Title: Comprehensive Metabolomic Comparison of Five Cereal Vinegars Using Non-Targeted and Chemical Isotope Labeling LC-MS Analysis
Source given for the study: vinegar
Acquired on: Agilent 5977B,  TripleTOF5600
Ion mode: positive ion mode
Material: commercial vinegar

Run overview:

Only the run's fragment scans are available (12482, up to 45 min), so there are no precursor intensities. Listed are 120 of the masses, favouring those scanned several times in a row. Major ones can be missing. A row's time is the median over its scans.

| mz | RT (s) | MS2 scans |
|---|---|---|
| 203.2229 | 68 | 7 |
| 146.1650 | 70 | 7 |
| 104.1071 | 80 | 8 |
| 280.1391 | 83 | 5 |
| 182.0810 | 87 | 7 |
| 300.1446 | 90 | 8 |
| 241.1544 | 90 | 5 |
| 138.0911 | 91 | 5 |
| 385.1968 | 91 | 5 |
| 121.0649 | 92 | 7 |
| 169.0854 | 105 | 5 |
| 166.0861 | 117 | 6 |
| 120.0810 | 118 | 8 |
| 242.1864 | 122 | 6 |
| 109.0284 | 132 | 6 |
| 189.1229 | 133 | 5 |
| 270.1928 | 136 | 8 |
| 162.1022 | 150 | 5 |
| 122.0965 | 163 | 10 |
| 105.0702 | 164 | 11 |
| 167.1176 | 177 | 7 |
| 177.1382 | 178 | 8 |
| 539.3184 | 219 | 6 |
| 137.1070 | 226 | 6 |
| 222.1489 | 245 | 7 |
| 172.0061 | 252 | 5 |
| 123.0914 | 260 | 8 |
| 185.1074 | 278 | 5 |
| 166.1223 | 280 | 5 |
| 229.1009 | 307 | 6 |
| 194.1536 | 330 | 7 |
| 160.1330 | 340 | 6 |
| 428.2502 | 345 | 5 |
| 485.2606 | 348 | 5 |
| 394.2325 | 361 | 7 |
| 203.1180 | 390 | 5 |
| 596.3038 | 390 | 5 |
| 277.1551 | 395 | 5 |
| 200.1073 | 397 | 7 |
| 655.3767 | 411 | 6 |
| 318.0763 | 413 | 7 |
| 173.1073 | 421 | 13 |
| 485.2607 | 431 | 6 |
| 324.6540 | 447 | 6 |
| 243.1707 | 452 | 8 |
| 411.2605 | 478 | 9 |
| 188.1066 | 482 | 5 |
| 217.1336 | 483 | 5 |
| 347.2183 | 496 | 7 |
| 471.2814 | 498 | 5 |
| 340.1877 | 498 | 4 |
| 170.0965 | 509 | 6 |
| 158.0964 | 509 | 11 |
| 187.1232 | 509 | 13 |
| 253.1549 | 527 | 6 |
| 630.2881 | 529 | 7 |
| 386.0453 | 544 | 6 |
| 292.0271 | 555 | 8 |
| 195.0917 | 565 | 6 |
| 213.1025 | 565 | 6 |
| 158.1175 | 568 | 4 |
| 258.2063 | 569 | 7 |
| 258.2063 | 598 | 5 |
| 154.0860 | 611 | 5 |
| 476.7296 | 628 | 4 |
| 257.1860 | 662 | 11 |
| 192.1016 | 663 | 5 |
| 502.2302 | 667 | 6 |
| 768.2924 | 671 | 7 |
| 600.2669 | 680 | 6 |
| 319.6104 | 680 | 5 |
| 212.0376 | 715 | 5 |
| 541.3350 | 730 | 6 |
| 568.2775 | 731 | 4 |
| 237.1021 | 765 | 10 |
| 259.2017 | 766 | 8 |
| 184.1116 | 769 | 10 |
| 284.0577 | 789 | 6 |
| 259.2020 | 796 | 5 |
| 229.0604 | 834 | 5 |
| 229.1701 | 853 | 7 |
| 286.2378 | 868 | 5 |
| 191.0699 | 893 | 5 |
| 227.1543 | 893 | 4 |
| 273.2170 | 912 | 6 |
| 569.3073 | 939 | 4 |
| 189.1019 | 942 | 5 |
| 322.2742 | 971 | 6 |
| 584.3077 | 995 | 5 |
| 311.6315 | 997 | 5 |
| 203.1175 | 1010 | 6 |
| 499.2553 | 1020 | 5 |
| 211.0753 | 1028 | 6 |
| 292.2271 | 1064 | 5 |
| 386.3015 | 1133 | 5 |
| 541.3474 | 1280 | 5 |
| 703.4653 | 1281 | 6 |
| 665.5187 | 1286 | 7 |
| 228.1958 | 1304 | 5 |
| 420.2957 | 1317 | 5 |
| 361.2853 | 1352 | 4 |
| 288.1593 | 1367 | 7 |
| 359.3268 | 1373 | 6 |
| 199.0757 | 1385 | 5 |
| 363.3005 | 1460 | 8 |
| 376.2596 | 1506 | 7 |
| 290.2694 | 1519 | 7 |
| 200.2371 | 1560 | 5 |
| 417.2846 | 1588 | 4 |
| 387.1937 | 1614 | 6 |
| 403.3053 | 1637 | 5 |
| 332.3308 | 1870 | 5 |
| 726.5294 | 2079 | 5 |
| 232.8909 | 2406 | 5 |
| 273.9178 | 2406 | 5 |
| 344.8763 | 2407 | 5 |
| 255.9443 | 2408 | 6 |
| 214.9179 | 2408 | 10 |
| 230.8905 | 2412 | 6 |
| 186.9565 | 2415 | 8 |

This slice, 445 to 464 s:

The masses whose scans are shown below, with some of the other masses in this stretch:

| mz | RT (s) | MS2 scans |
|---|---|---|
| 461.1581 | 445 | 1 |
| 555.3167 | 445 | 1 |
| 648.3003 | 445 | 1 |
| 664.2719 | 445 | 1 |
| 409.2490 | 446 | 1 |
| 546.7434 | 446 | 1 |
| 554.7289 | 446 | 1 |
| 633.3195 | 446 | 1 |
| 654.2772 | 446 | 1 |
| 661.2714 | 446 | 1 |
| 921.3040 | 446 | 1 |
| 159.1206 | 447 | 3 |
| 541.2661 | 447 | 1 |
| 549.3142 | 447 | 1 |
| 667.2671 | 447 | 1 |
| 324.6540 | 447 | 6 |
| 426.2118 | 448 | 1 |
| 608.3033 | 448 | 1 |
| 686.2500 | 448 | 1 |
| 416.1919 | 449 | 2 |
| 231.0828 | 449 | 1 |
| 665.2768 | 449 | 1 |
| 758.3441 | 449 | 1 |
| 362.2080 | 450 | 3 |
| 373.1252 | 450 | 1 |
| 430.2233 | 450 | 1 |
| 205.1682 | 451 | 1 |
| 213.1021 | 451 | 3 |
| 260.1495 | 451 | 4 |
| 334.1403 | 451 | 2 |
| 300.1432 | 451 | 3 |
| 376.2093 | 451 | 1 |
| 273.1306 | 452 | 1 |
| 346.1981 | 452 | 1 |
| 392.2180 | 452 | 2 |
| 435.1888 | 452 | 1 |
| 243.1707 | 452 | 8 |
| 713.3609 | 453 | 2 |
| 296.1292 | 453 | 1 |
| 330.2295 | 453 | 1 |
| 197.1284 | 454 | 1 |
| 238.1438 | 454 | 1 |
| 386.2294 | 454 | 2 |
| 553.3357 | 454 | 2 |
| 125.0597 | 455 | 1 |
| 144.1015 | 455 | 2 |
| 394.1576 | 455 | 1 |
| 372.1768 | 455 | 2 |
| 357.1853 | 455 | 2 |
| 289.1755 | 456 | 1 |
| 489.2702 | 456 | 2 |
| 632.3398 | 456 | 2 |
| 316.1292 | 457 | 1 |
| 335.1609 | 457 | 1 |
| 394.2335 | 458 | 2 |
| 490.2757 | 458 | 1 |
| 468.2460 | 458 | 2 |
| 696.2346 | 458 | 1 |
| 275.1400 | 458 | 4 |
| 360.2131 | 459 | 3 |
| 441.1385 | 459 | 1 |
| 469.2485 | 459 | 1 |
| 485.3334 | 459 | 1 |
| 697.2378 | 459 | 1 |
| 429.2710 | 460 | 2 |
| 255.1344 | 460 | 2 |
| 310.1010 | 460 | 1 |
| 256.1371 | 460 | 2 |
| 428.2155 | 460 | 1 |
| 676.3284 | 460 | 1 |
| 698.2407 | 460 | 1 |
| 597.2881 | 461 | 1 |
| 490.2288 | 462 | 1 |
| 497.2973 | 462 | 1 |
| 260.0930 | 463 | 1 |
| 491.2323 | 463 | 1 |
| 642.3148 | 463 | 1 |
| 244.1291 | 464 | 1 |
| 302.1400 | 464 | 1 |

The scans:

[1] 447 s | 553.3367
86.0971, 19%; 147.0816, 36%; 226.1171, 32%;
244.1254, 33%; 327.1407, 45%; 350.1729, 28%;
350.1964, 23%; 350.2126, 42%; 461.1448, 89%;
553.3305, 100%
By mass alone: 86.0971 C5H12N+. Commonly read as 86.0971 (leucine or isoleucine immonium), though other structures fit.

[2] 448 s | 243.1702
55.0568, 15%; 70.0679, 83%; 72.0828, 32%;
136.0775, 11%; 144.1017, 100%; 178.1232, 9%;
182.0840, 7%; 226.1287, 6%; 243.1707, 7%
[M+H]+ of C12H22N2O3; a weak lead is CCOC(=O)C1CCCN1C(=O)C(N)C(C)C or something close to it. Much of the strong signal is not assigned to this ion.

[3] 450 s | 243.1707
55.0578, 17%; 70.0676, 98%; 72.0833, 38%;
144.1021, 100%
[M+H]+ of C12H22N2O3; a weak lead is CCOC(=O)C1CCCN1C(=O)C(N)C(C)C or something close to it. Much of the strong signal is not assigned to this ion.

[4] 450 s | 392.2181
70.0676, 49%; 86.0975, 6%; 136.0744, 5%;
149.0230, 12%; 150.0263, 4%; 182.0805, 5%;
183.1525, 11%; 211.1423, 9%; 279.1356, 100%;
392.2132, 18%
[M+H]+ of C20H29N3O5; a weak lead is Ile-Pro-Tyr, CCC(C)C(N)C(=O)N1CCCC1C(=O)NC(Cc1ccc(O)cc1)C(=O)O or something close to it. (p = 0.52).
Peak assignments: 86.0975 = C5H12N+ | 149.0230 = C8H5O3+ | 182.0805 = C9H12NO3+ | 279.1356 = C14H19N2O4+ (C6H11NO lost)
Candidates for C20H29N3O5 [M+H]+, with the chance of each: Ile-Pro-Tyr, CCC(C)C(N)C(=O)N1CCCC1C(=O)NC(Cc1ccc(O)cc1)C(=O)O (0.08) | Leu-Pro-Tyr, CC(C)CC(N)C(=O)N1CCCC1C(=O)NC(Cc1ccc(O)cc1)C(=O)O (0.06) | not listed (0.86)

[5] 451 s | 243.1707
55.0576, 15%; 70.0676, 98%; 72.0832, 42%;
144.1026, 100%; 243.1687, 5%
[M+H]+ of C12H22N2O3; a weak lead is CCOC(=O)C1CCCN1C(=O)C(N)C(C)C or something close to it. Much of the strong signal is not assigned to this ion.

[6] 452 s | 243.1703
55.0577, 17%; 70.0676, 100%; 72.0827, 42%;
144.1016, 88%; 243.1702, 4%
Ion formula C12H23N2O3+; adduct and structure open. Much of the strong signal is not assigned to this ion.

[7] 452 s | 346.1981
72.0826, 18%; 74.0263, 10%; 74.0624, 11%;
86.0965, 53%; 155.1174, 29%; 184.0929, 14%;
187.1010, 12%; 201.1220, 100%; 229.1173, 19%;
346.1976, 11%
Ion formula C15H28N3O6+; adduct and structure open. This scan alone may not settle the call.

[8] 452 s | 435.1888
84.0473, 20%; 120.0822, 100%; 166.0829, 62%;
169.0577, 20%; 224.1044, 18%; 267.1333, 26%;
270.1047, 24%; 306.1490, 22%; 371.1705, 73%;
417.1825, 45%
Losses from the precursor: C5H7NO3 to 306.1490. By mass alone: 120.0822 C8H10N+. Commonly read as 120.0822 (phenylalanine immonium), though other structures fit.

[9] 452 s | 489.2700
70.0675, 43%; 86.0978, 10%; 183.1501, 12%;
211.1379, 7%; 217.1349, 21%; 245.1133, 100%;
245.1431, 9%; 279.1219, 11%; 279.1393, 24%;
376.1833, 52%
C25H37N4O6+; most likely C25H36N4O6 as [M+H]+. No structure assigned. (p = 0.96).
Peak assignments: 183.1501 = C10H19N2O+ | 217.1349 = C13H17N2O+ | 245.1133 = C10H17N2O5+ | 279.1393 = C19H19O2+
Candidates for C25H36N4O6 [M+H]+, with the chance of each: CCC(C)C(N)C(=O)N1CCCC1C(=O)N1CCCC1C(=O)NC(Cc1ccc(O)cc1)C(=O)O (in silico) (0.08) | CC(C)CC(N)C(=O)N1CCCC1C(=O)N1CCCC1C(=O)NC(Cc1ccc(O)cc1)C(=O)O (in silico) (0.04) | not listed (0.88)

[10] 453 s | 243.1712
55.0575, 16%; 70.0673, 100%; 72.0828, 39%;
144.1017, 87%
Ion formula C12H23N2O3+; adduct and structure open. Much of the strong signal is not assigned to this ion.

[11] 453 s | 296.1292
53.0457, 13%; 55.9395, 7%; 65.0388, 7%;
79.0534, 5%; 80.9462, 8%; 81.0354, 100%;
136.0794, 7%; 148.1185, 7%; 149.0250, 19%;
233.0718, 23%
Ion formula probably C18H18NO3+. This scan alone may not settle the call. Much of the strong signal is not assigned to this ion.

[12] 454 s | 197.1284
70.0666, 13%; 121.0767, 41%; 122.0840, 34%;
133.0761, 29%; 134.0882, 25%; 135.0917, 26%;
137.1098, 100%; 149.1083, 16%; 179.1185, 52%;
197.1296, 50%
C10H17N2O2+; most likely C10H16N2O2 as [M+H]+. No structure assigned. (p = 0.88).
Peak assignments: 121.0767 = C7H9N2+ (C3H8O2 lost) | 122.0840 = C7H10N2+• | 133.0761 = C8H9N2+ | 135.0917 = C8H11N2+ (C2H6O2 lost) | 149.1083 = C9H13N2+ (CH4O2 lost) | 179.1185 = C10H15N2O+ (H2O lost) | 197.1296 = C10H17N2O2+ precursor

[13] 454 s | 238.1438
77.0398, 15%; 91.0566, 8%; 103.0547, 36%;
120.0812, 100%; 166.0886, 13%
C13H20NO3+; most likely C13H19NO3 as [M+H]+. No structure assigned. (p = 0.99).
Peak assignments: 77.0398 = C6H5+ (C7H15NO3 lost) | 103.0547 = C8H7+ (C5H13NO3 lost) | 120.0812 = C8H10N+ (C5H10O3 lost)

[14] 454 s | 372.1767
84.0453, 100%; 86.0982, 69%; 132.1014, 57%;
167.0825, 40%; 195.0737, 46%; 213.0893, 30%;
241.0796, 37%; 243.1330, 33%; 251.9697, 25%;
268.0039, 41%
Ion formula C16H26N3O7+; adduct and structure open. (p = 1.00).
Peak assignments: 84.0453 = C4H6NO+ | 132.1014 = C6H14NO2+ | 167.0825 = C8H11N2O2+ | 243.1330 = C11H19N2O4+ (C5H7NO3 lost)
Candidates for C16H27N3O8 [M+H-H2O]+, with the chance of each: Glu-Glu-Leu, CC(C)CC(NC(=O)C(CCC(=O)O)NC(=O)C(N)CCC(=O)O)C(=O)O (0.10) | Glu-Glu-Ile, CCC(C)C(NC(=O)C(CCC(=O)O)NC(=O)C(N)CCC(=O)O)C(=O)O (0.04) | not listed (0.86)

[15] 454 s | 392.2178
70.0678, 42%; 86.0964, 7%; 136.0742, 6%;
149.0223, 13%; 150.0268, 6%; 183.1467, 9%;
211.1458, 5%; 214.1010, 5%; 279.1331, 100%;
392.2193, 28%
[M+H]+ of C20H29N3O5; a weak lead is Ile-Pro-Tyr, CCC(C)C(N)C(=O)N1CCCC1C(=O)NC(Cc1ccc(O)cc1)C(=O)O or something close to it. (p = 0.52).
Peak assignments: 86.0964 = C5H12N+ | 211.1458 = C11H19N2O2+ (C9H11NO3 lost) | 279.1331 = C14H19N2O4+ (C6H11NO lost) | 392.2193 = C20H30N3O5+ precursor
Candidates for C20H29N3O5 [M+H]+, with the chance of each: Ile-Pro-Tyr, CCC(C)C(N)C(=O)N1CCCC1C(=O)NC(Cc1ccc(O)cc1)C(=O)O (0.08) | Leu-Pro-Tyr, CC(C)CC(N)C(=O)N1CCCC1C(=O)NC(Cc1ccc(O)cc1)C(=O)O (0.06) | not listed (0.86)

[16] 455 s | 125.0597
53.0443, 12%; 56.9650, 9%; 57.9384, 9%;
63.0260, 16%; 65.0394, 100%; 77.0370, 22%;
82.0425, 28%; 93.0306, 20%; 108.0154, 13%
Losses from the precursor: C2H4O2 to 65.0394. By mass alone: 65.0394 C5H5+. Tentative formulas, best first: C7H9O2+ 0.56. If right, neutral C7H8O2, [M+H]+.

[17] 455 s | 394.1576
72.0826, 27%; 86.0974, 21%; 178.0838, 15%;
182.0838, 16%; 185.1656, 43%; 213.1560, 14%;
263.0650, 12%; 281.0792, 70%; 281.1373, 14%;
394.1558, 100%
By mass alone: 86.0974 C5H12N+. Commonly read as 86.0974 (leucine or isoleucine immonium), though other structures fit.

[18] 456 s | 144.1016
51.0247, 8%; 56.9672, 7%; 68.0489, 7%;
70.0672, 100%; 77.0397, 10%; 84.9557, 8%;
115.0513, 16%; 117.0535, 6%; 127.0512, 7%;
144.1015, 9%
Ion formula probably C7H14NO2+. The call may need more than this one scan. Much of the strong signal is not assigned to this ion.

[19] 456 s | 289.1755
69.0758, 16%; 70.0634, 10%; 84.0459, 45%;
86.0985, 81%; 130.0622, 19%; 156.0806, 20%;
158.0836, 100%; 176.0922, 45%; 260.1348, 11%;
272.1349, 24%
Ion formula probably C13H25N2O5+. The call may need more than this one scan. (p = 0.70).
Peak assignments: 156.0806 = C11H10N+ | 158.0836 = C10H10N2+• | 176.0922 = C7H14NO4+ (C6H11NO lost)

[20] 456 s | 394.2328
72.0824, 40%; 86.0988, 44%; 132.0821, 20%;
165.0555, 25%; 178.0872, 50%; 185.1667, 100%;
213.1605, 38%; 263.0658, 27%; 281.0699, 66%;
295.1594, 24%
C20H32N3O5+; most likely C20H31N3O5 as [M+H]+. No structure assigned. (p = 0.91). Class: Polypeptides.
Peak assignments: 132.0821 = C9H10N+ | 165.0555 = C9H9O3+ | 178.0872 = C10H12NO2+ | 185.1667 = C10H21N2O+ | 213.1605 = C11H21N2O2+ (C9H11NO3 lost) | 295.1594 = C19H21NO2+•

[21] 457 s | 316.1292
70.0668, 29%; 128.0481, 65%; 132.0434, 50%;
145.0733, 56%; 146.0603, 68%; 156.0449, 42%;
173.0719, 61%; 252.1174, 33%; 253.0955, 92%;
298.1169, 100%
C16H18N3O4+; most likely C16H17N3O4 as [M+H]+. No structure assigned.

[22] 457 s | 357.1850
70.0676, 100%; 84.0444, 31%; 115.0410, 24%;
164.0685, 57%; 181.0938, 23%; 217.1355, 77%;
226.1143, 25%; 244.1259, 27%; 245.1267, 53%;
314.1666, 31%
By mass alone: 84.0444 C4H6NO+. Commonly read as 84.0444 (glutamate or glutamine fragment), though other structures fit.

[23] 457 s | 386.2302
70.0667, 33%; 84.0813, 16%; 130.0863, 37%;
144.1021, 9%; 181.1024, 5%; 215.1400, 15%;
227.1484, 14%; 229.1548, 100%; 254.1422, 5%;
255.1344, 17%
C18H32N3O6+; most likely C18H31N3O6 as [M+H]+. No structure assigned. (p = 0.74).
Peak assignments: 84.0813 = C5H10N+ | 130.0863 = C6H12NO2+ | 144.1021 = C7H14NO2+ | 181.1024 = C14H13+ | 215.1400 = C10H19N2O3+ (C8H13NO3 lost) | 229.1548 = C11H21N2O3+ (C7H11NO3 lost) | 255.1344 = C12H19N2O4+ (C6H13NO2 lost)

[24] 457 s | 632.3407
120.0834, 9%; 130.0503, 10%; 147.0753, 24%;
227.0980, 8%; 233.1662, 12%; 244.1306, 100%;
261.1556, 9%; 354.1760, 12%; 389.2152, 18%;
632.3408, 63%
By mass alone: 130.0503 C5H8NO3+.

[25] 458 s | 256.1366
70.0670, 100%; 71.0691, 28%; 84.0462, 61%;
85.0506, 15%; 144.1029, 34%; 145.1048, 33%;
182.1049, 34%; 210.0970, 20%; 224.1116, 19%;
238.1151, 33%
Losses from the precursor: CH4O to 224.1116. By mass alone: 144.1029 C7H14NO2+.

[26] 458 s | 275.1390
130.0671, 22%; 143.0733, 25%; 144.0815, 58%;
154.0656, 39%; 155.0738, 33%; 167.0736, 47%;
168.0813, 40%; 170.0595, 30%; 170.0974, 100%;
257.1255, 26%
C15H19N2O3+; most likely C15H18N2O3 as [M+H]+. No structure assigned. (p = 0.80).
Peak assignments: 143.0733 = C10H9N+• | 144.0815 = C10H10N+ (C5H9NO3 lost) | 154.0656 = C11H8N+ (C4H11NO3 lost) | 155.0738 = C11H9N+• | 167.0736 = C12H9N+• | 168.0813 = C12H10N+ (C3H9NO3 lost) | 170.0595 = C11H8NO+ (C4H11NO2 lost) | 170.0974 = C12H12N+ (C3H7NO3 lost)

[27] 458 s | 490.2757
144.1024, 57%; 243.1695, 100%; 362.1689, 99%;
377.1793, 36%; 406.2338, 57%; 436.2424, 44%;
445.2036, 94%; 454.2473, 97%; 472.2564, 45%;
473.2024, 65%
Ion formula probably C25H37N4O6+. The selected precursor is its M+1 isotope peak.

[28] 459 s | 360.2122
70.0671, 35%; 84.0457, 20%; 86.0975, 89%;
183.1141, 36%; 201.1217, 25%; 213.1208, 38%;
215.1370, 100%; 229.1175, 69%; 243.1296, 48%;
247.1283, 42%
Ion formula C16H30N3O6+; adduct and structure open. (p = 1.00).
Peak assignments: 84.0457 = C4H6NO+ | 86.0975 = C5H12N+ | 183.1141 = C9H15N2O2+ (C7H15NO4 lost) | 229.1175 = C10H17N2O4+ (C6H13NO2 lost) | 247.1283 = C10H19N2O5+ (C6H11NO lost)

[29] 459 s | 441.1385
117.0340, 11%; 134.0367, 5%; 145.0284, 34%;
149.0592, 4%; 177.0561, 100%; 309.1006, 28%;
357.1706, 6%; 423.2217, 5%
C20H25O11+; most likely C20H26O12 as [M+H-H2O]+. No structure assigned. (p = 0.76). Class: Cinnamic acids and derivatives.
Peak assignments: 117.0340 = C8H5O+ | 145.0284 = C9H5O2+ | 149.0592 = C9H9O2+ | 177.0561 = C10H9O3+
Candidates for C20H26O12 [M+H-H2O]+, with the chance of each: COc1cc(C=CC(=O)OCC2OC(OCC3OC(O)C(O)C3O)C(O)C2O)ccc1O (0.05) | COc1cc(C=CC(=O)OCC2OC(OC3C(O)OCC(O)C3O)C(O)C2O)ccc1O (0.04) | 2'-(E)-Feruloyl-3-(arabinosylxylose), COc1cc(C=CC(=O)OC2C(OC3C(O)COC(O)C3O)OC(CO)C2O)ccc1O (0.04) | not listed (0.87)

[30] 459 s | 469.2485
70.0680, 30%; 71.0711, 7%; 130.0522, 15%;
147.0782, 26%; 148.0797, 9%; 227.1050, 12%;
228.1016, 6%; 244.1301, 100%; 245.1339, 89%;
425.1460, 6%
C21H34N5O7+; most likely C21H33N5O7 as [M+H]+. No structure assigned. The selected precursor is its M+1 isotope peak. (p = 0.76)

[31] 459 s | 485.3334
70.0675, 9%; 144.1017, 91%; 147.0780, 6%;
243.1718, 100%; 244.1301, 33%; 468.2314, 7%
[2M+H]+ of C12H22N2O3; a weak lead is CCOC(=O)C1CCCN1C(=O)C(N)C(C)C or something close to it. Another ion of the same compound would help confirm this. (p = 0.54).
Peak assignments: 144.1017 = C7H14NO2+ | 147.0780 = C5H11N2O3+ | 243.1718 = C12H23N2O3+ | 244.1301 = C10H18N3O4+

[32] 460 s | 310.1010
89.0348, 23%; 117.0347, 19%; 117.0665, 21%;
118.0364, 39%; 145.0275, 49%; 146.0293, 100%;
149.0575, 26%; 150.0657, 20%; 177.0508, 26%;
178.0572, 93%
Ion formula probably C15H17O7+. The selected precursor is its M+1 isotope peak.

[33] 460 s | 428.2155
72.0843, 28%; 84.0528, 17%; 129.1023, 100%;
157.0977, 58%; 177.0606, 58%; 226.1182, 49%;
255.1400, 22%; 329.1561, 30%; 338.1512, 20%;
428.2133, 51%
Unassigned.

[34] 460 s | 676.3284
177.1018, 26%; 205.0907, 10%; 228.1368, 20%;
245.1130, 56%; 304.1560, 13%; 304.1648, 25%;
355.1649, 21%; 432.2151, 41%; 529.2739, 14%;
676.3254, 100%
Not annotated.

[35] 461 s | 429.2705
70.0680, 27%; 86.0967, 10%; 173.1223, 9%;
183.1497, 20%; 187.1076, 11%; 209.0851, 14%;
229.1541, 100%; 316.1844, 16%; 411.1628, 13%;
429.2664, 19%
C20H37N4O6+; most likely C20H36N4O6 as [M+H]+. No structure assigned. (p = 0.99).
Peak assignments: 86.0967 = C5H12N+ | 183.1497 = C10H19N2O+ | 187.1076 = C8H15N2O3+ | 209.0851 = C14H11NO+• | 229.1541 = C11H21N2O3+

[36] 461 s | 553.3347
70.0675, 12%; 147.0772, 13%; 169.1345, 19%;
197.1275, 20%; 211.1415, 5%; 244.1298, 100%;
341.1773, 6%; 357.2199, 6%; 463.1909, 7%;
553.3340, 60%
C26H45N6O7+; most likely C26H44N6O7 as [M+H]+. No structure assigned. (p = 0.97).
Peak assignments: 147.0772 = C5H11N2O3+ | 169.1345 = C9H17N2O+ | 197.1275 = C8H15N5O+• | 211.1415 = C6H19N4O4+ | 244.1298 = C10H18N3O4+ | 341.1773 = C10H25N6O7+ | 357.2199 = C21H29N2O3+ (C5H16N4O4 lost) | 553.3340 = C26H45N6O7+ precursor

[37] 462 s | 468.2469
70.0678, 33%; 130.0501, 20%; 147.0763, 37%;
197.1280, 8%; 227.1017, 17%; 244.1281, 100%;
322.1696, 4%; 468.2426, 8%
C21H34N5O7+; most likely C21H33N5O7 as [M+H]+. No structure assigned. (p = 1.00).
Peak assignments: 130.0501 = C5H8NO3+ | 147.0763 = C5H11N2O3+ | 197.1280 = C10H17N2O2+ | 244.1281 = C10H18N3O4+ | 468.2426 = C21H34N5O7+ precursor
Candidates for C21H33N5O7 [M+H]+, with the chance of each: CCC(C)C(NC(=O)C1CCC(=O)N1)C(=O)N1CCCC1C(=O)NC(CCC(N)=O)C(=O)O (in silico) (0.13) | CC(C)CC(NC(=O)C1CCC(=O)N1)C(=O)N1CCCC1C(=O)NC(CCC(N)=O)C(=O)O (in silico) (0.05) | not listed (0.82)

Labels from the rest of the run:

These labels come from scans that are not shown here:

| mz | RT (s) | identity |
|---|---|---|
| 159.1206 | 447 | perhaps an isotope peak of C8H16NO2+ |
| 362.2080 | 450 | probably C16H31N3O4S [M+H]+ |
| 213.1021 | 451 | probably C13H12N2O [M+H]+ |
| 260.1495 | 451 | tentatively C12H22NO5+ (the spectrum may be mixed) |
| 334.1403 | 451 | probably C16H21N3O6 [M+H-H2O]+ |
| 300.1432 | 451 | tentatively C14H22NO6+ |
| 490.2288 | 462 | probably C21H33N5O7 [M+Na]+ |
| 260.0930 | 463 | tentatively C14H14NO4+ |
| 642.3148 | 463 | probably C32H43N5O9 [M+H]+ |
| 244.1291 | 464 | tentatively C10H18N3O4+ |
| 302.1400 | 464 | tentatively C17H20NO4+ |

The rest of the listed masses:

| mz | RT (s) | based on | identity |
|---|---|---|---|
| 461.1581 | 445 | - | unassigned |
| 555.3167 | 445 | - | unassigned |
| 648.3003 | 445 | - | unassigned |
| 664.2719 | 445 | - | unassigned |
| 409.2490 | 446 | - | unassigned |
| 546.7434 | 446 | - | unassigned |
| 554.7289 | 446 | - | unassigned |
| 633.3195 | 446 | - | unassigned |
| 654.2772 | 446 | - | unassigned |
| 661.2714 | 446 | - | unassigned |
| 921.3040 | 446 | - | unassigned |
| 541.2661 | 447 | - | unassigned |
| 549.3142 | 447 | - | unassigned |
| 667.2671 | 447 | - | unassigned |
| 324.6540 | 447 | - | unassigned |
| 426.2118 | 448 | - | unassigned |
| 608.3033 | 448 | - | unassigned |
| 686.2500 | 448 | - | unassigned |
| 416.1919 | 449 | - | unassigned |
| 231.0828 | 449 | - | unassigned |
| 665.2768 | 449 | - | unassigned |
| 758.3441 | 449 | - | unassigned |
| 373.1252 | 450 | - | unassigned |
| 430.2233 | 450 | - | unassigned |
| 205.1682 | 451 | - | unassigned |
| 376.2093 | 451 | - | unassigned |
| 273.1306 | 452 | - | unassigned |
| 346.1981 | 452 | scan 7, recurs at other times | probably C15H28N3O6+ (perhaps background, or a peak's tail) |
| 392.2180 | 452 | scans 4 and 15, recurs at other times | tentatively Ile-Pro-Tyr or an isomer, C20H29N3O5 [M+H]+ (perhaps background, or a peak's tail) |
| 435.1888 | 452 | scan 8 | unassigned |
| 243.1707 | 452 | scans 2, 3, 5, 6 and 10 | tentatively CCOC(=O)C1CCCN1C(=O)C(N)C(C)C or an isomer, C12H22N2O3 [M+H]+ (the spectrum may be mixed) |
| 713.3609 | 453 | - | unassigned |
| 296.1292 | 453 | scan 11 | tentatively C18H18NO3+ (the spectrum may be mixed) |
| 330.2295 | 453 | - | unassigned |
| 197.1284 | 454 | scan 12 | probably C10H16N2O2 [M+H]+ |
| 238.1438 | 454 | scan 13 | probably C13H19NO3 [M+H]+ |
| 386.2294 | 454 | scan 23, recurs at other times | probably C18H31N3O6 [M+H]+ (perhaps background, or a peak's tail) |
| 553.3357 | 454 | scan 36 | probably C26H44N6O7 [M+H]+ |
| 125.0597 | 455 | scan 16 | unassigned |
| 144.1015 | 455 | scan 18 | tentatively C7H14NO2+ (the spectrum may be mixed) |
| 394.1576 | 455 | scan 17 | unassigned |
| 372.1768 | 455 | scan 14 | C16H26N3O7+ |
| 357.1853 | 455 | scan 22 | unassigned |
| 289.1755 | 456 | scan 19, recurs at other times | tentatively C13H25N2O5+ (perhaps background, or a peak's tail) |
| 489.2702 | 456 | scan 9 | probably C25H36N4O6 [M+H]+ |
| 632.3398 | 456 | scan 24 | unassigned |
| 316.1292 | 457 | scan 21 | probably C16H17N3O4 [M+H]+ |
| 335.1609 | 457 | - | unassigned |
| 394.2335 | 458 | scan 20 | probably C20H31N3O5 [M+H]+ |
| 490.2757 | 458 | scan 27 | perhaps an isotope peak of C25H37N4O6+ |
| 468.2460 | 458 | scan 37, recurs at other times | probably C21H33N5O7 [M+H]+ (perhaps background, or a peak's tail) |
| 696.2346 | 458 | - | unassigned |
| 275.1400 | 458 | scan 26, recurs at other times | probably C15H18N2O3 [M+H]+ (perhaps background, or a peak's tail) |
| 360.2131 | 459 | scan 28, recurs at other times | C16H30N3O6+ (perhaps background, or a peak's tail) |
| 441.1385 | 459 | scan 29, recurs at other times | probably C20H26O12 [M+H-H2O]+ (perhaps background, or a peak's tail) |
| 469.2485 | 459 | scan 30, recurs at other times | perhaps an isotope peak of C21H34N5O7+ (perhaps background, or a peak's tail) |
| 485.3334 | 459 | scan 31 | tentatively CCOC(=O)C1CCCN1C(=O)C(N)C(C)C or an isomer, C12H22N2O3 [2M+H]+ |
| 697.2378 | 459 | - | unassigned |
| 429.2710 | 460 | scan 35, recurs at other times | probably C20H36N4O6 [M+H]+ (perhaps background, or a peak's tail) |
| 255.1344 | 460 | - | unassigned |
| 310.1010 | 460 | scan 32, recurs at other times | perhaps an isotope peak of C15H17O7+ (perhaps background, or a peak's tail) |
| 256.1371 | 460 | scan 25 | unassigned |
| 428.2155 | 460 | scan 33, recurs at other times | unassigned (perhaps background, or a peak's tail) |
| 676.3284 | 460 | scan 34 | unassigned |
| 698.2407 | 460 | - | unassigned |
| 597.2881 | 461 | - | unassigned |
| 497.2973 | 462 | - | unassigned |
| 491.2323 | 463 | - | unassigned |